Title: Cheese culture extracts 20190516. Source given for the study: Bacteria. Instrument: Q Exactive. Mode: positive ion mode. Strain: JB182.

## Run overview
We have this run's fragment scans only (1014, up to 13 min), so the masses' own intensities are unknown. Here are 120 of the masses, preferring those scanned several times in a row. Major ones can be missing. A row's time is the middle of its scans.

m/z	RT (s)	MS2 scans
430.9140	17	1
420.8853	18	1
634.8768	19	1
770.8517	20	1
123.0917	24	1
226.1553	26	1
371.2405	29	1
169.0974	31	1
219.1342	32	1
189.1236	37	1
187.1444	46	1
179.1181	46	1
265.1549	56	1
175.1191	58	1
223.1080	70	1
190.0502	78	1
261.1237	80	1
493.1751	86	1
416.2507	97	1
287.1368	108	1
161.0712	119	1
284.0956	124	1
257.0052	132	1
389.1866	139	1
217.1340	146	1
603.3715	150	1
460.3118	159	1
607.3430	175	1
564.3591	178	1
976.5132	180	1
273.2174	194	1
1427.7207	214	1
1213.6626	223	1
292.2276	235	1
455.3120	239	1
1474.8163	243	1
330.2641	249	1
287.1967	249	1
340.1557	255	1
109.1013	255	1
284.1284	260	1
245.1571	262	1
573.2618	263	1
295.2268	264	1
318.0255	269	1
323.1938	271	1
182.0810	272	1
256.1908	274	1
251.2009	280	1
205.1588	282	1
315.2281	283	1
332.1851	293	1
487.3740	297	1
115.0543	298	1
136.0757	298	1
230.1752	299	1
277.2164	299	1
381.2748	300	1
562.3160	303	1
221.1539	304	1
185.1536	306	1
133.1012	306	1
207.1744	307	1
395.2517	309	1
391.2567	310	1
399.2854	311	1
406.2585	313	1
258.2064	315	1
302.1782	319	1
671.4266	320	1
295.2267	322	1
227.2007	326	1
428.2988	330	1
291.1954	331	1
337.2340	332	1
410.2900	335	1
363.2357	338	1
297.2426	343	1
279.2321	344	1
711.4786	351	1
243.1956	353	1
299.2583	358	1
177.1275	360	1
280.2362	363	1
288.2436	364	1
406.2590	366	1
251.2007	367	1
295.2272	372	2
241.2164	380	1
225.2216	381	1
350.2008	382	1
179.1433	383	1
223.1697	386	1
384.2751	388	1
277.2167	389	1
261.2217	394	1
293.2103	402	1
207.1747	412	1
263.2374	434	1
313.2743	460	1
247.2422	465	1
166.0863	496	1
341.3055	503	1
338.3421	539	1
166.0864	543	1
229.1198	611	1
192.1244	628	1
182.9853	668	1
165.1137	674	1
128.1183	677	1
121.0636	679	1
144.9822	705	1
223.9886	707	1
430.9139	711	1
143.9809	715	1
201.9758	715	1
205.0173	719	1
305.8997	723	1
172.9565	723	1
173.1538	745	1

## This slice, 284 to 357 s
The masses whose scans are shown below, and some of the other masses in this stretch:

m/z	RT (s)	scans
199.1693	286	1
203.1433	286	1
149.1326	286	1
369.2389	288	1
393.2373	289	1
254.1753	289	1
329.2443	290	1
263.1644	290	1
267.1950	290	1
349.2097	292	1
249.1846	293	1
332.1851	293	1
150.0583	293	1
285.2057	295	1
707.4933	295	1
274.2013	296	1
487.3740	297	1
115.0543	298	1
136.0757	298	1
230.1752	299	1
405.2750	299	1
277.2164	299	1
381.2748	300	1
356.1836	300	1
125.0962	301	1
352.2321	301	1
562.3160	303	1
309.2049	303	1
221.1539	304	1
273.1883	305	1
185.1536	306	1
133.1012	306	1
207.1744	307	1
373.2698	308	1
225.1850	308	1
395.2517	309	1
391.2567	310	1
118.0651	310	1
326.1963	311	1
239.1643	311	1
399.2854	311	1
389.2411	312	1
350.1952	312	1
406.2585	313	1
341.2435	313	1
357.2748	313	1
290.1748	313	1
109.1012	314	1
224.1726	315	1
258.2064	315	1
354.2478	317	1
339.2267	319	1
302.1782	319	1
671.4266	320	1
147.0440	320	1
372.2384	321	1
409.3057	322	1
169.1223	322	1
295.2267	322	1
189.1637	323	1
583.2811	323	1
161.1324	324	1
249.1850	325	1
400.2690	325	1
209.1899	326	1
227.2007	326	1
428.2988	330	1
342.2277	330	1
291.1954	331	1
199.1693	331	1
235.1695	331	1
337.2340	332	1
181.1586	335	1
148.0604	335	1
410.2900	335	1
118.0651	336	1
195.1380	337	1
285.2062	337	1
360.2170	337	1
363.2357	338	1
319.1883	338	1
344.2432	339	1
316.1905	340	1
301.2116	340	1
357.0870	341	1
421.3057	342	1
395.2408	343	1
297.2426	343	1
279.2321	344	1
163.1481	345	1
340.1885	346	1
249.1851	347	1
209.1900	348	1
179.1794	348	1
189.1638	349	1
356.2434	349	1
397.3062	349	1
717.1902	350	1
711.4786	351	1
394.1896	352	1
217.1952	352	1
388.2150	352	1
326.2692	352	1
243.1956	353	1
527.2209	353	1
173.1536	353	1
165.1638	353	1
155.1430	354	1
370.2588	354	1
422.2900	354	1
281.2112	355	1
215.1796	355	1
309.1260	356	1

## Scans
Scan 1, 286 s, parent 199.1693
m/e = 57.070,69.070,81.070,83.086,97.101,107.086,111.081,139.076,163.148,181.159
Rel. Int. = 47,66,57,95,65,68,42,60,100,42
C12H24O3, seen as [M+H-H2O]+. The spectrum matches 12-Hydroxy lauric acid, O=C(O)CCCCCCCCCCCO (MSI level 2). Chain, branch and double-bond positions are not determined. Belongs to Hydroxy acids and derivatives.
Annotated peaks: 181.159: C12H21O+ (H2O lost); 163.148: C12H19+ (2 H2O lost); 111.081: C7H11O+ (C5H12O lost); 107.086: C8H11+; 97.101: C7H13+; 83.086: C6H11+; 81.070: C6H9+; 69.070: C5H9+; 57.070: C4H9+

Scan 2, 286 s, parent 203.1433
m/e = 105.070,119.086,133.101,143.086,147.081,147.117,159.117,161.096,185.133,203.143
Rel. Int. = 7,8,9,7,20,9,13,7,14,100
Ion formula C14H19O+; adduct and structure open.
Annotated peaks: 203.143: precursor; 185.133: C14H17+ (H2O lost); 161.096: C11H13O+ (C3H6 lost); 159.117: C12H15+ (C2H4O lost); 147.117: C11H15+ (C3H4O lost); 147.081: C10H11O+ (C4H8 lost); 143.086: C11H11+ (C3H8O lost); 133.101: C10H13+ (C4H6O lost); 119.086: C9H11+ (C5H8O lost); 105.070: C8H9+ (C6H10O lost)

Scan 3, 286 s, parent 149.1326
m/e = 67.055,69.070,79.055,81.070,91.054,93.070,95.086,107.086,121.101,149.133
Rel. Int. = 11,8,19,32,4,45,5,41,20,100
Ion formula C11H17+; adduct and structure open. May be an in-source fragment.
Annotated peaks: 149.133: precursor; 121.101: C9H13+ (C2H4 lost); 107.086: C8H11+ (C3H6 lost); 95.086: C7H11+ (C4H6 lost); 93.070: C7H9+ (C4H8 lost); 91.054: C7H7+ (C4H10 lost); 81.070: C6H9+ (C5H8 lost); 79.055: C6H7+ (C5H10 lost); 69.070: C5H9+ (C6H8 lost); 67.055: C5H7+ (C6H10 lost)

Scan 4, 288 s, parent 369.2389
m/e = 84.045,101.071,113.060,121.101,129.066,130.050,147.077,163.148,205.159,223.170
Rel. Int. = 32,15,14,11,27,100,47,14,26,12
Ion formula C19H33N2O5+; adduct and structure open.
Annotated peaks: 223.170: C14H23O2+; 205.159: C14H21O+; 163.148: C12H19+; 147.077: C5H11N2O3+; 130.050: C5H8NO3+; 129.066: C5H9N2O2+; 121.101: C9H13+; 113.060: C6H9O2+; 101.071: C4H9N2O+; 84.045: C4H6NO+

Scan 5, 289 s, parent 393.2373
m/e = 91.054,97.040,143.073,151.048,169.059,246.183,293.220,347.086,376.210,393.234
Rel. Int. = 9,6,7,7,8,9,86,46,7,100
Small ions: 97.040 C4H5N2O+, 91.054 C7H7+.

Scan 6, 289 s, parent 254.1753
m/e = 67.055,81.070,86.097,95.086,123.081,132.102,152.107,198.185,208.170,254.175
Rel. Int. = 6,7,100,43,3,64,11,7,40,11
Ion formula C14H24NO3+; adduct and structure open. Class: Carboxylic acids and derivatives.
Annotated peaks: 254.175: precursor; 208.170: C13H22NO+ (CH2O2 lost); 198.185: C12H24NO+ (C2O2 lost); 152.107: C9H14NO+; 132.102: C6H14NO2+; 95.086: C7H11+; 86.097: C5H12N+; 81.070: C6H9+; 67.055: C5H7+

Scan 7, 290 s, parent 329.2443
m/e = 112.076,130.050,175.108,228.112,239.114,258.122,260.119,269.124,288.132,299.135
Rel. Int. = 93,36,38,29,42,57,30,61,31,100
Ion formula C17H33N2O4+; adduct and structure open. A better scan would help confirm this. Much of the strong signal is not assigned to this ion.

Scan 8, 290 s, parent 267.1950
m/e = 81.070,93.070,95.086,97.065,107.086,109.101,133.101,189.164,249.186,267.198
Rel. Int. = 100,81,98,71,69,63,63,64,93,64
Mass differences fit H2O to 249.186. Small ions: 133.101 C10H13+, 109.101 C8H13+, 107.086 C8H11+, 97.065 C6H9O+, 95.086 C7H11+, 93.070 C7H9+, 81.070 C6H9+.

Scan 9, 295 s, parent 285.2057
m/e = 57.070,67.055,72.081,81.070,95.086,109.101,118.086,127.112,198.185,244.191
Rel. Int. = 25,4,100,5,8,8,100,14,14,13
Best ion formula, uncertain: C16H29O4+. Another ion of the same compound would help confirm this. Much of the strong signal is not assigned to this ion.

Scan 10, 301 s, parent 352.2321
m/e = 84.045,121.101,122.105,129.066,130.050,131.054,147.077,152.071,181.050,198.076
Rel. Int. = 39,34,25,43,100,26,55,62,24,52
Small ions: 152.071 C8H10NO2+, 147.077 C5H11N2O3+, 130.050 C5H8NO3+, 129.066 C5H9N2O2+, 121.101 C9H13+, 84.045 C4H6NO+. Often a marker: 84.045 (glutamate or glutamine fragment); isomers are possible.

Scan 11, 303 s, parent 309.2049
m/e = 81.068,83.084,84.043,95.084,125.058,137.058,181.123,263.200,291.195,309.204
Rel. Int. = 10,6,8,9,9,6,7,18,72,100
Mass differences fit H2O to 291.195, CH2O2 to 263.200.

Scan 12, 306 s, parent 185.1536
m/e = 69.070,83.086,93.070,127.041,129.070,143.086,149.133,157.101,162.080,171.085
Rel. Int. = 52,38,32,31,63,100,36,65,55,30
C11H21O2+; most likely C11H20O2 as [M+H]+. No structure assigned.

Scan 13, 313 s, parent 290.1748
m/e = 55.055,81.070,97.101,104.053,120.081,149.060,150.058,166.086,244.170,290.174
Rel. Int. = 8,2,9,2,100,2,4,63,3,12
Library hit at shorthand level: FA 8:1 amide of phenylalanine | C17H23NO3 | [M+H]+. Class: N-acyl amide.
Annotated peaks: 290.174: precursor; 244.170: C16H22NO+ (CH2O2 lost); 166.086: C9H12NO2+; 149.060: C9H9O2+; 120.081: C8H10N+; 97.101: C7H13+; 81.070: C6H9+; 55.055: C4H7+

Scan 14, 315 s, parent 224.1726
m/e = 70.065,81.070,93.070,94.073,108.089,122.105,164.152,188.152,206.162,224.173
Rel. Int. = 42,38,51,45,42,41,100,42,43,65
Mass differences fit H2O to 206.162, 2 H2O to 188.152, C2H4O2 to 164.152. Small ions: 70.065 C4H8N+. Often a marker: 70.065 (proline immonium); isomers are possible.

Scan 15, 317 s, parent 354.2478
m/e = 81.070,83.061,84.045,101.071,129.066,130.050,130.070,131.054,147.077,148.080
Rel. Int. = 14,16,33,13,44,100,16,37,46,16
Small ions: 147.077 C5H11N2O3+, 130.050 C5H8NO3+, 129.066 C5H9N2O2+, 101.071 C4H9N2O+, 84.045 C4H6NO+, 83.061 C4H7N2+, 81.070 C6H9+. Often a marker: 84.045 (glutamate or glutamine fragment); isomers are possible.

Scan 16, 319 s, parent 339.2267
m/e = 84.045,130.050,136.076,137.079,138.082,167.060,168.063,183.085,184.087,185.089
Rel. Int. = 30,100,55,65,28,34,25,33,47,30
Small ions: 136.076 C8H10NO+, 130.050 C5H8NO3+, 84.045 C4H6NO+. Often a marker: 136.076 (tyrosine immonium), 84.045 (glutamate or glutamine fragment); isomers are possible.

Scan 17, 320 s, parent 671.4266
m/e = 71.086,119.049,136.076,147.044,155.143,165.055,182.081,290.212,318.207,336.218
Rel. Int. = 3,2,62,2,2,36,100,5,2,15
Ion formula C38H59N2O8+; adduct and structure open. Class: Carboxylic acids and derivatives.
Annotated peaks: 336.218: C19H30NO4+; 290.212: C18H28NO2+; 182.081: C9H12NO3+; 165.055: C9H9O3+; 136.076: C8H10NO+

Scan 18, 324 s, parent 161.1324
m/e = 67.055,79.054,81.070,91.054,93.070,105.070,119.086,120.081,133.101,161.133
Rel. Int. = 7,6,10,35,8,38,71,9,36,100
Formula candidates: C12H17+, score 0.88. Under C12H17+: assigned ions: 133.101 C10H13+, 119.086 C9H11+, 105.070 C8H9+, 93.070 C7H9+, 91.054 C7H7+, 81.070 C6H9+, 79.054 C6H7+, 67.055 C5H7+. Mass differences fit C2H4 to 133.101, C3H6 to 119.086, C4H8 to 105.070, C5H8 to 93.070.

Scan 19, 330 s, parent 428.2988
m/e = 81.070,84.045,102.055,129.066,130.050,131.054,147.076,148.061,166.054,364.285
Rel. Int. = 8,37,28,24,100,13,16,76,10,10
C23H42NO6+; most likely C23H41NO6 as [M+H]+. No structure assigned. Class: Carboxylic acids and derivatives.
Annotated peaks: 364.285: C22H38NO3+ (CH2O2 + H2O lost); 148.061: C5H10NO4+; 130.050: C5H8NO3+; 102.055: C4H8NO2+; 84.045: C4H6NO+; 81.070: C6H9+

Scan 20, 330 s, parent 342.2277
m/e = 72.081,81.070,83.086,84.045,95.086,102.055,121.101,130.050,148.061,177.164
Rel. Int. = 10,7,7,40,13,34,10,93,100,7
Ion formula C18H32NO5+; adduct and structure open.
Annotated peaks: 177.164: C13H21+; 148.061: C5H10NO4+; 130.050: C5H8NO3+; 121.101: C9H13+; 102.055: C4H8NO2+; 95.086: C7H11+; 84.045: C4H6NO+; 83.086: C6H11+; 81.070: C6H9+; 72.081: C4H10N+

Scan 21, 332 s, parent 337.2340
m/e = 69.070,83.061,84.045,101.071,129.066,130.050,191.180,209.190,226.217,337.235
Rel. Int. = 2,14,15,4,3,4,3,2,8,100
Formula candidates: C15H33N2O6+, score 0.23. Small ions: 130.050 C5H8NO3+, 129.066 C5H9N2O2+, 101.071 C4H9N2O+, 84.045 C4H6NO+, 83.061 C4H7N2+, 69.070 C5H9+. Often a marker: 84.045 (glutamate or glutamine fragment); isomers are possible.

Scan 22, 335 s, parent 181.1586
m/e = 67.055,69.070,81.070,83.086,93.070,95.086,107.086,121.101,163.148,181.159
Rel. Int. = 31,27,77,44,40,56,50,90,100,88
Ion formula C12H21O+; adduct and structure open.
Annotated peaks: 181.159: precursor; 163.148: C12H19+ (H2O lost); 121.101: C9H13+ (C3H8O lost); 107.086: C8H11+ (C4H10O lost); 95.086: C7H11+ (C5H10O lost); 93.070: C7H9+ (C5H12O lost); 83.086: C6H11+ (C6H10O lost); 81.070: C6H9+; 69.070: C5H9+; 67.055: C5H7+

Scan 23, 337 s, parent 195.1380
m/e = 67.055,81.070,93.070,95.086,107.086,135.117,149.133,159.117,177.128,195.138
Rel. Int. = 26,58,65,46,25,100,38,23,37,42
Ion formula C12H19O2+; adduct and structure open.
Annotated peaks: 195.138: precursor; 177.128: C12H17O+ (H2O lost); 159.117: C12H15+ (2 H2O lost); 149.133: C11H17+ (CH2O2 lost); 135.117: C10H15+ (C2H4O2 lost); 107.086: C8H11+ (C4H8O2 lost); 95.086: C7H11+; 93.070: C7H9+; 81.070: C6H9+; 67.055: C5H7+

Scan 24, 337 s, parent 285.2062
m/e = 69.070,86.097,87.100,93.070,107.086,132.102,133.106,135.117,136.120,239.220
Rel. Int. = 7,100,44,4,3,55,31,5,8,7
Small ions: 135.117 C10H15+, 86.097 C5H12N+, 69.070 C5H9+. Often a marker: 86.097 (leucine or isoleucine immonium); isomers are possible.

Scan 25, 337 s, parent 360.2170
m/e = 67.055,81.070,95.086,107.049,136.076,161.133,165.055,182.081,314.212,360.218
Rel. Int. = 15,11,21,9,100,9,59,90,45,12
FA 12:2 amide of tyrosine, C21H29NO4, [M+H]+ (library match). The chain is known only by its carbons and double bonds. Class: N-acyl amide.
Annotated peaks: 360.218: precursor; 314.212: C20H28NO2+ (CH2O2 lost); 182.081: C9H12NO3+; 165.055: C9H9O3+; 161.133: C12H17+; 136.076: C8H10NO+; 107.049: C7H7O+; 95.086: C7H11+; 81.070: C6H9+; 67.055: C5H7+

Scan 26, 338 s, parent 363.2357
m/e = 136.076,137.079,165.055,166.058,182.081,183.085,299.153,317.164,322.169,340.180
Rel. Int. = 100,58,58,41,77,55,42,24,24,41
Small ions: 136.076 C8H10NO+. Often a marker: 136.076 (tyrosine immonium); isomers are possible.

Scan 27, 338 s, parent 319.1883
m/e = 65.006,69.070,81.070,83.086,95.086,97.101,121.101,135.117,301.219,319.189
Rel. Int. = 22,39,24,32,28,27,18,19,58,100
Ion formula C17H28NaO4+; adduct and structure open. Another ion of the same compound would help confirm this.
Annotated peaks: 319.189: precursor; 135.117: C10H15+; 121.101: C9H13+; 97.101: C7H13+; 95.086: C7H11+; 83.086: C6H11+; 81.070: C6H9+; 69.070: C5H9+

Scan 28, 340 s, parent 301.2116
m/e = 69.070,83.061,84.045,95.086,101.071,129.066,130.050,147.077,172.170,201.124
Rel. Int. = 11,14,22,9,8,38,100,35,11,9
[M+H]+ of C15H28N2O4; best candidate, uncertain: Gln-C10:0, CCCCCCCCCC(=O)NC(CCC(N)=O)C(=O)O. Class: Carboxylic acids and derivatives.
Ranked candidates for C15H28N2O4 [M+H]+: Gln-C10:0, CCCCCCCCCC(=O)NC(CCC(N)=O)C(=O)O: 64%; 2-amino-5-(decanoylamino)-5-oxopentanoic acid, CCCCCCCCCC(=O)NC(=O)CCC(N)C(=O)O: 4%; other: 32%
Annotated peaks: 201.124: C9H17N2O3+; 172.170: C10H22NO+; 147.077: C5H11N2O3+; 130.050: C5H8NO3+; 129.066: C5H9N2O2+; 101.071: C4H9N2O+; 95.086: C7H11+; 84.045: C4H6NO+; 83.061: C4H7N2+; 69.070: C5H9+

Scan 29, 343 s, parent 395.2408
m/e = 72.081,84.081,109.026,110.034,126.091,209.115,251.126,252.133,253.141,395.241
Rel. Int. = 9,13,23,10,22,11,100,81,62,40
Small ions: 126.091 C7H12NO+, 84.081 C5H10N+, 72.081 C4H10N+.

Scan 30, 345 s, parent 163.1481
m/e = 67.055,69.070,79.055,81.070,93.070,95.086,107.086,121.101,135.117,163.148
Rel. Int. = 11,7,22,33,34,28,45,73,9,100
Ion formula C12H19+; adduct and structure open.
Annotated peaks: 163.148: precursor; 135.117: C10H15+ (C2H4 lost); 121.101: C9H13+ (C3H6 lost); 107.086: C8H11+ (C4H8 lost); 95.086: C7H11+ (C5H8 lost); 93.070: C7H9+ (C5H10 lost); 81.070: C6H9+ (C6H10 lost); 79.055: C6H7+ (C6H12 lost); 69.070: C5H9+ (C7H10 lost); 67.055: C5H7+ (C7H12 lost)

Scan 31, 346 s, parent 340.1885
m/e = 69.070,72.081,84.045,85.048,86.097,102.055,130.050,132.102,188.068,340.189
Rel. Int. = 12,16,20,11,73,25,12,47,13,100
C19H27NNaO3+; most likely C19H27NO3 as [M+Na]+. No structure assigned. Another ion of the same compound would help confirm this.
Annotated peaks: 340.189: precursor; 188.068: C9H11NNaO2+; 132.102: C6H14NO2+; 130.050: C5H8NO3+; 102.055: C4H8NO2+; 86.097: C5H12N+; 84.045: C4H6NO+; 72.081: C4H10N+; 69.070: C5H9+

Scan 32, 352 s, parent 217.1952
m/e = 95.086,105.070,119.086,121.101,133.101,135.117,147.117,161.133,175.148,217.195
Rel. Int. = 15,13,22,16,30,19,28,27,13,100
Ion formula C16H25+; adduct and structure open.
Annotated peaks: 217.195: precursor; 175.148: C13H19+ (C3H6 lost); 161.133: C12H17+ (C4H8 lost); 147.117: C11H15+ (C5H10 lost); 135.117: C10H15+ (C6H10 lost); 133.101: C10H13+ (C6H12 lost); 121.101: C9H13+ (C7H12 lost); 119.086: C9H11+ (C7H14 lost); 105.070: C8H9+; 95.086: C7H11+

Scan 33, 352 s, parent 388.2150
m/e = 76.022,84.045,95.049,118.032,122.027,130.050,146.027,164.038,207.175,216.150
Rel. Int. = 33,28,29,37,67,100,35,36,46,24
C19H34NO5S+; most likely C19H33NO5S as [M+H]+. No structure assigned. Class: Carboxylic acids and derivatives.
Ranked candidates for C19H33NO5S [M+H]+: CCCCCCCCCC=CC(CC(=O)O)SCC(NC(C)=O)C(=O)O (in silico): 9%; CCCCCCCCCC1CC(SCC(NC(C)=O)C(=O)O)CC(=O)O1 (in silico): 3%; other: 88%
Annotated peaks: 207.175: C14H23O+; 164.038: C5H10NO3S+; 146.027: C5H8NO2S+; 130.050: C5H8NO3+; 122.027: C3H8NO2S+; 118.032: C4H8NOS+; 95.049: C6H7O+; 84.045: C4H6NO+; 76.022: C2H6NS+

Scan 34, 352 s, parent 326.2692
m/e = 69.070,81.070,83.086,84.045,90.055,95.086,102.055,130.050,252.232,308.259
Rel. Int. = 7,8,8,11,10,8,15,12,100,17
Ion formula C19H36NO3+; adduct and structure open.
Annotated peaks: 308.259: C19H34NO2+ (H2O lost); 252.232: C16H30NO+ (C3H6O2 lost); 130.050: C5H8NO3+; 102.055: C4H8NO2+; 95.086: C7H11+; 90.055: C3H8NO2+; 84.045: C4H6NO+; 83.086: C6H11+; 81.070: C6H9+; 69.070: C5H9+

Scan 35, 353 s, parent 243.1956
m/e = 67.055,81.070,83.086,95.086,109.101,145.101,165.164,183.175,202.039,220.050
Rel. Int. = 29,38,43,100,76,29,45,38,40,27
Ion formula C14H27O3+; adduct and structure open.
Ranked candidates for C14H26O3 [M+H]+: [(Z)-12-hydroxydodec-9-enyl] acetate, CC(=O)OCCCCCCCCC=CCCO: 15%; other: 85%
Annotated peaks: 183.175: C12H23O+ (C2H4O2 lost); 165.164: C12H21+ (C2H6O3 lost); 145.101: C11H13+; 109.101: C8H13+; 95.086: C7H11+; 83.086: C6H11+; 81.070: C6H9+; 67.055: C5H7+

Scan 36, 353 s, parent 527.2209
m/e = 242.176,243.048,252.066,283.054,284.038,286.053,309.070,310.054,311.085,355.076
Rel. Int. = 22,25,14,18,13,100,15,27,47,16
Formula candidates: C28H35N2O6S+, score 0.32.

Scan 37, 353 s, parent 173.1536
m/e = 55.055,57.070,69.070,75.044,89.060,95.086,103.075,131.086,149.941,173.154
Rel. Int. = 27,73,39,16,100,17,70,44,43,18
Small ions: 103.075 C5H11O2+, 89.060 C4H9O2+, 75.044 C3H7O2+, 69.070 C5H9+, 57.070 C4H9+, 55.055 C4H7+. Often a marker: 89.060 (polyethylene glycol unit); isomers are possible.

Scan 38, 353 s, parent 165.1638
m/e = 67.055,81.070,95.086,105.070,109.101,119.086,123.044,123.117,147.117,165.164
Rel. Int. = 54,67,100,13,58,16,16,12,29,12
Ion formula C12H21+; adduct and structure open.
Annotated peaks: 165.164: precursor; 123.117: C9H15+ (C3H6 lost); 109.101: C8H13+ (C4H8 lost); 95.086: C7H11+ (C5H10 lost); 81.070: C6H9+ (C6H12 lost); 67.055: C5H7+ (C7H14 lost)

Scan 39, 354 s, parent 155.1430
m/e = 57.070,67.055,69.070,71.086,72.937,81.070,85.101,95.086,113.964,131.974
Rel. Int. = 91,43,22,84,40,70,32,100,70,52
Ion formula C10H19O+; adduct and structure open.
Annotated peaks: 95.086: C7H11+ (C3H8O lost); 85.101: C6H13+ (C4H6O lost); 81.070: C6H9+ (C4H10O lost); 71.086: C5H11+ (C5H8O lost); 69.070: C5H9+ (C5H10O lost); 67.055: C5H7+ (C5H12O lost); 57.070: C4H9+ (C6H10O lost)

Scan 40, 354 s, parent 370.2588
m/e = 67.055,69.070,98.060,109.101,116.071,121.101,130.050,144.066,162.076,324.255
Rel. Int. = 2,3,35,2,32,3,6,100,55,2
C20H36NO5+; most likely C20H35NO5 as [M+H]+. No structure assigned. Class: Carboxylic acids and derivatives.
Annotated peaks: 162.076: C6H12NO4+; 144.066: C6H10NO3+; 130.050: C5H8NO3+; 116.071: C5H10NO2+; 98.060: C5H8NO+

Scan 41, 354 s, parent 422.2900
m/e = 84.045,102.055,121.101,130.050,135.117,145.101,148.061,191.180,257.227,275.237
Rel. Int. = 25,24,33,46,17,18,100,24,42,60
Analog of FA 16:3 amide of glutamic acid; mass difference +42.0470, +C3H6. Likely C24H39NO5, observed as [M+H]+. Most simply C3H6 more (longer chain), position undetermined.
Annotated peaks: 275.237: C19H31O+; 257.227: C19H29+; 191.180: C14H23+; 148.061: C5H10NO4+; 145.101: C11H13+; 135.117: C10H15+; 130.050: C5H8NO3+; 121.101: C9H13+; 102.055: C4H8NO2+; 84.045: C4H6NO+

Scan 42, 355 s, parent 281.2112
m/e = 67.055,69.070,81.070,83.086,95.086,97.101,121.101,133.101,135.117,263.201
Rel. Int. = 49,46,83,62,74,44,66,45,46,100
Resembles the [M+H-H2O]+ spectrum of 8-hydroxy-8-(3-octyloxiran-2-yl)octanoic acid (CCCCCCCCC1OC1C(O)CCCCCCC(=O)O, m/z 297.2424); the precursor differs by -CH4. Ion formula C17H29O3+. The link is tentative.
Annotated peaks: 263.201: C17H27O2+ (H2O lost); 135.117: C10H15+; 133.101: C10H13+; 121.101: C9H13+; 97.101: C7H13+; 95.086: C7H11+; 83.086: C6H11+; 81.070: C6H9+; 69.070: C5H9+; 67.055: C5H7+

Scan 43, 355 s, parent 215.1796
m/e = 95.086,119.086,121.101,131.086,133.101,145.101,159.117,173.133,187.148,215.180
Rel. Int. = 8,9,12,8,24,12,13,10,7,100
Ion formula C16H23+; adduct and structure open.
Annotated peaks: 215.180: precursor; 187.148: C14H19+ (C2H4 lost); 173.133: C13H17+ (C3H6 lost); 159.117: C12H15+ (C4H8 lost); 145.101: C11H13+ (C5H10 lost); 133.101: C10H13+ (C6H10 lost); 131.086: C10H11+ (C6H12 lost); 121.101: C9H13+ (C7H10 lost); 119.086: C9H11+ (C7H12 lost); 95.086: C7H11+

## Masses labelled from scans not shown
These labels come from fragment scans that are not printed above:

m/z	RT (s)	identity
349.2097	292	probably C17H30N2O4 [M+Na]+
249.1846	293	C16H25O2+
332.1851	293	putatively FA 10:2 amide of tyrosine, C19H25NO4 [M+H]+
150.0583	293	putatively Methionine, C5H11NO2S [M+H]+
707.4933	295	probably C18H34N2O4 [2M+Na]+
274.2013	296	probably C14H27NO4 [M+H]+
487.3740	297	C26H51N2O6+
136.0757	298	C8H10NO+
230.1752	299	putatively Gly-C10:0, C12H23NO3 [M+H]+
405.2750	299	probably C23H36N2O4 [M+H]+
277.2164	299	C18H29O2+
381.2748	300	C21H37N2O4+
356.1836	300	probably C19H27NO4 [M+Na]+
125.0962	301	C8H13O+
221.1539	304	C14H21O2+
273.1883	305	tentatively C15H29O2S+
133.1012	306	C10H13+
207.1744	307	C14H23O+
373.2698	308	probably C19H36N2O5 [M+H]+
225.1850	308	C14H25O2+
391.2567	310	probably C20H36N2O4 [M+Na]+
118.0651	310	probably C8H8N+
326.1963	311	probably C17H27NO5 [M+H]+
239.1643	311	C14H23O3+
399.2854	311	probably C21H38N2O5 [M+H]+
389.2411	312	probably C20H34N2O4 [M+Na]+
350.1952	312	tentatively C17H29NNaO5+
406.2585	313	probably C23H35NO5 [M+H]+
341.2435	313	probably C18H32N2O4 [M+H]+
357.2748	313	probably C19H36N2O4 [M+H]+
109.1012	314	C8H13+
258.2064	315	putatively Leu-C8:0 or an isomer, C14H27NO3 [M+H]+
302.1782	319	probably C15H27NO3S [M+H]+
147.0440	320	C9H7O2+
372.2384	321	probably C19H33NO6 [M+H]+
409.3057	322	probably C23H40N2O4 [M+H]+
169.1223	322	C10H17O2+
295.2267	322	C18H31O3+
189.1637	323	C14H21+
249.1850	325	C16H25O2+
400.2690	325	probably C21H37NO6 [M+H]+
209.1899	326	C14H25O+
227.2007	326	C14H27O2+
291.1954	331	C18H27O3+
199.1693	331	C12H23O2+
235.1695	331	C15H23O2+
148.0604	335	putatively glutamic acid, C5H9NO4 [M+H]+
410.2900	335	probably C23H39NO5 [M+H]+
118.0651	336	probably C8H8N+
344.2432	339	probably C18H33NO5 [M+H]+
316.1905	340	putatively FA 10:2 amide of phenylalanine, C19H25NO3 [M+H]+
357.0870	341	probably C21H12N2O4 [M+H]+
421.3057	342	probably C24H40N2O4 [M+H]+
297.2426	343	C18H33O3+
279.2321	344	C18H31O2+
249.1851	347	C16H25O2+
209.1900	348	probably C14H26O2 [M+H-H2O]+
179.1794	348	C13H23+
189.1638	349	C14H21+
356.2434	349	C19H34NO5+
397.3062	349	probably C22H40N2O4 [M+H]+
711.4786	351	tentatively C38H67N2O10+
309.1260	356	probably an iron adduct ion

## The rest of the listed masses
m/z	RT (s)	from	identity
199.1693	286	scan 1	putatively 12-Hydroxy lauric acid or an isomer, C12H24O3 [M+H-H2O]+
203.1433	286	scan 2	C14H19O+
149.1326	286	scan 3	C11H17+
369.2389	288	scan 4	C19H33N2O5+
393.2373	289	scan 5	unlabelled
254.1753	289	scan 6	C14H24NO3+
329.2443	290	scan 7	probably C17H33N2O4+ (the spectrum may be mixed)
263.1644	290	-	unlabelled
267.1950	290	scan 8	unlabelled
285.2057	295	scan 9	tentatively C16H29O4+ (the spectrum may be mixed)
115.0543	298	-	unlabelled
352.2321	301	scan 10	unlabelled
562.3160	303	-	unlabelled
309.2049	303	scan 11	unlabelled
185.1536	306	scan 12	probably C11H20O2 [M+H]+
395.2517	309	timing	probably [M+Na]+ of the molecule that gives 373.2698 (C19H36N2O5)
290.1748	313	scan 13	putatively FA 8:1 amide of phenylalanine, C17H23NO3 [M+H]+
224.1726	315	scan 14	unlabelled
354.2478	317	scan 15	unlabelled
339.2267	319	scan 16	unlabelled
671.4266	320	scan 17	C38H59N2O8+
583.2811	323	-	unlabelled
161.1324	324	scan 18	unlabelled
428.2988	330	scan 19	probably C23H41NO6 [M+H]+
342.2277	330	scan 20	C18H32NO5+
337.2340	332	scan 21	unlabelled
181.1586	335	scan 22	C12H21O+
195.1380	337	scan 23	C12H19O2+
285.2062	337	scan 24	unlabelled
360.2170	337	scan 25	putatively FA 12:2 amide of tyrosine, C21H29NO4 [M+H]+
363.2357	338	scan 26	unlabelled
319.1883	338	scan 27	probably C17H28NaO4+
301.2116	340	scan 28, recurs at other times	tentatively Gln-C10:0, C15H28N2O4 [M+H]+ (perhaps background, or a peak's tail)
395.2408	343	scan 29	unlabelled
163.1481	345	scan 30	C12H19+
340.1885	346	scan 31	probably C19H27NO3 [M+Na]+
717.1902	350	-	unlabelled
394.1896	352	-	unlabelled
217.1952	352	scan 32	C16H25+
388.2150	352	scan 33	probably C19H33NO5S [M+H]+
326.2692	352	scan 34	C19H36NO3+
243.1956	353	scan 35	C14H27O3+
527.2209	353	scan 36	unlabelled
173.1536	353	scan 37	unlabelled
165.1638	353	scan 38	C12H21+
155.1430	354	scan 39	C10H19O+
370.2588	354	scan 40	probably C20H35NO5 [M+H]+
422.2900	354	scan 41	probably C24H39NO5 [M+H]+
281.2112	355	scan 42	C17H29O3+
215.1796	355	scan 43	C16H23+

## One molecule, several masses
- At 308 s, 2 masses probably come from one molecule, C19H36N2O5: 373.2698 [M+H]+ and 395.2517 [M+Na]+.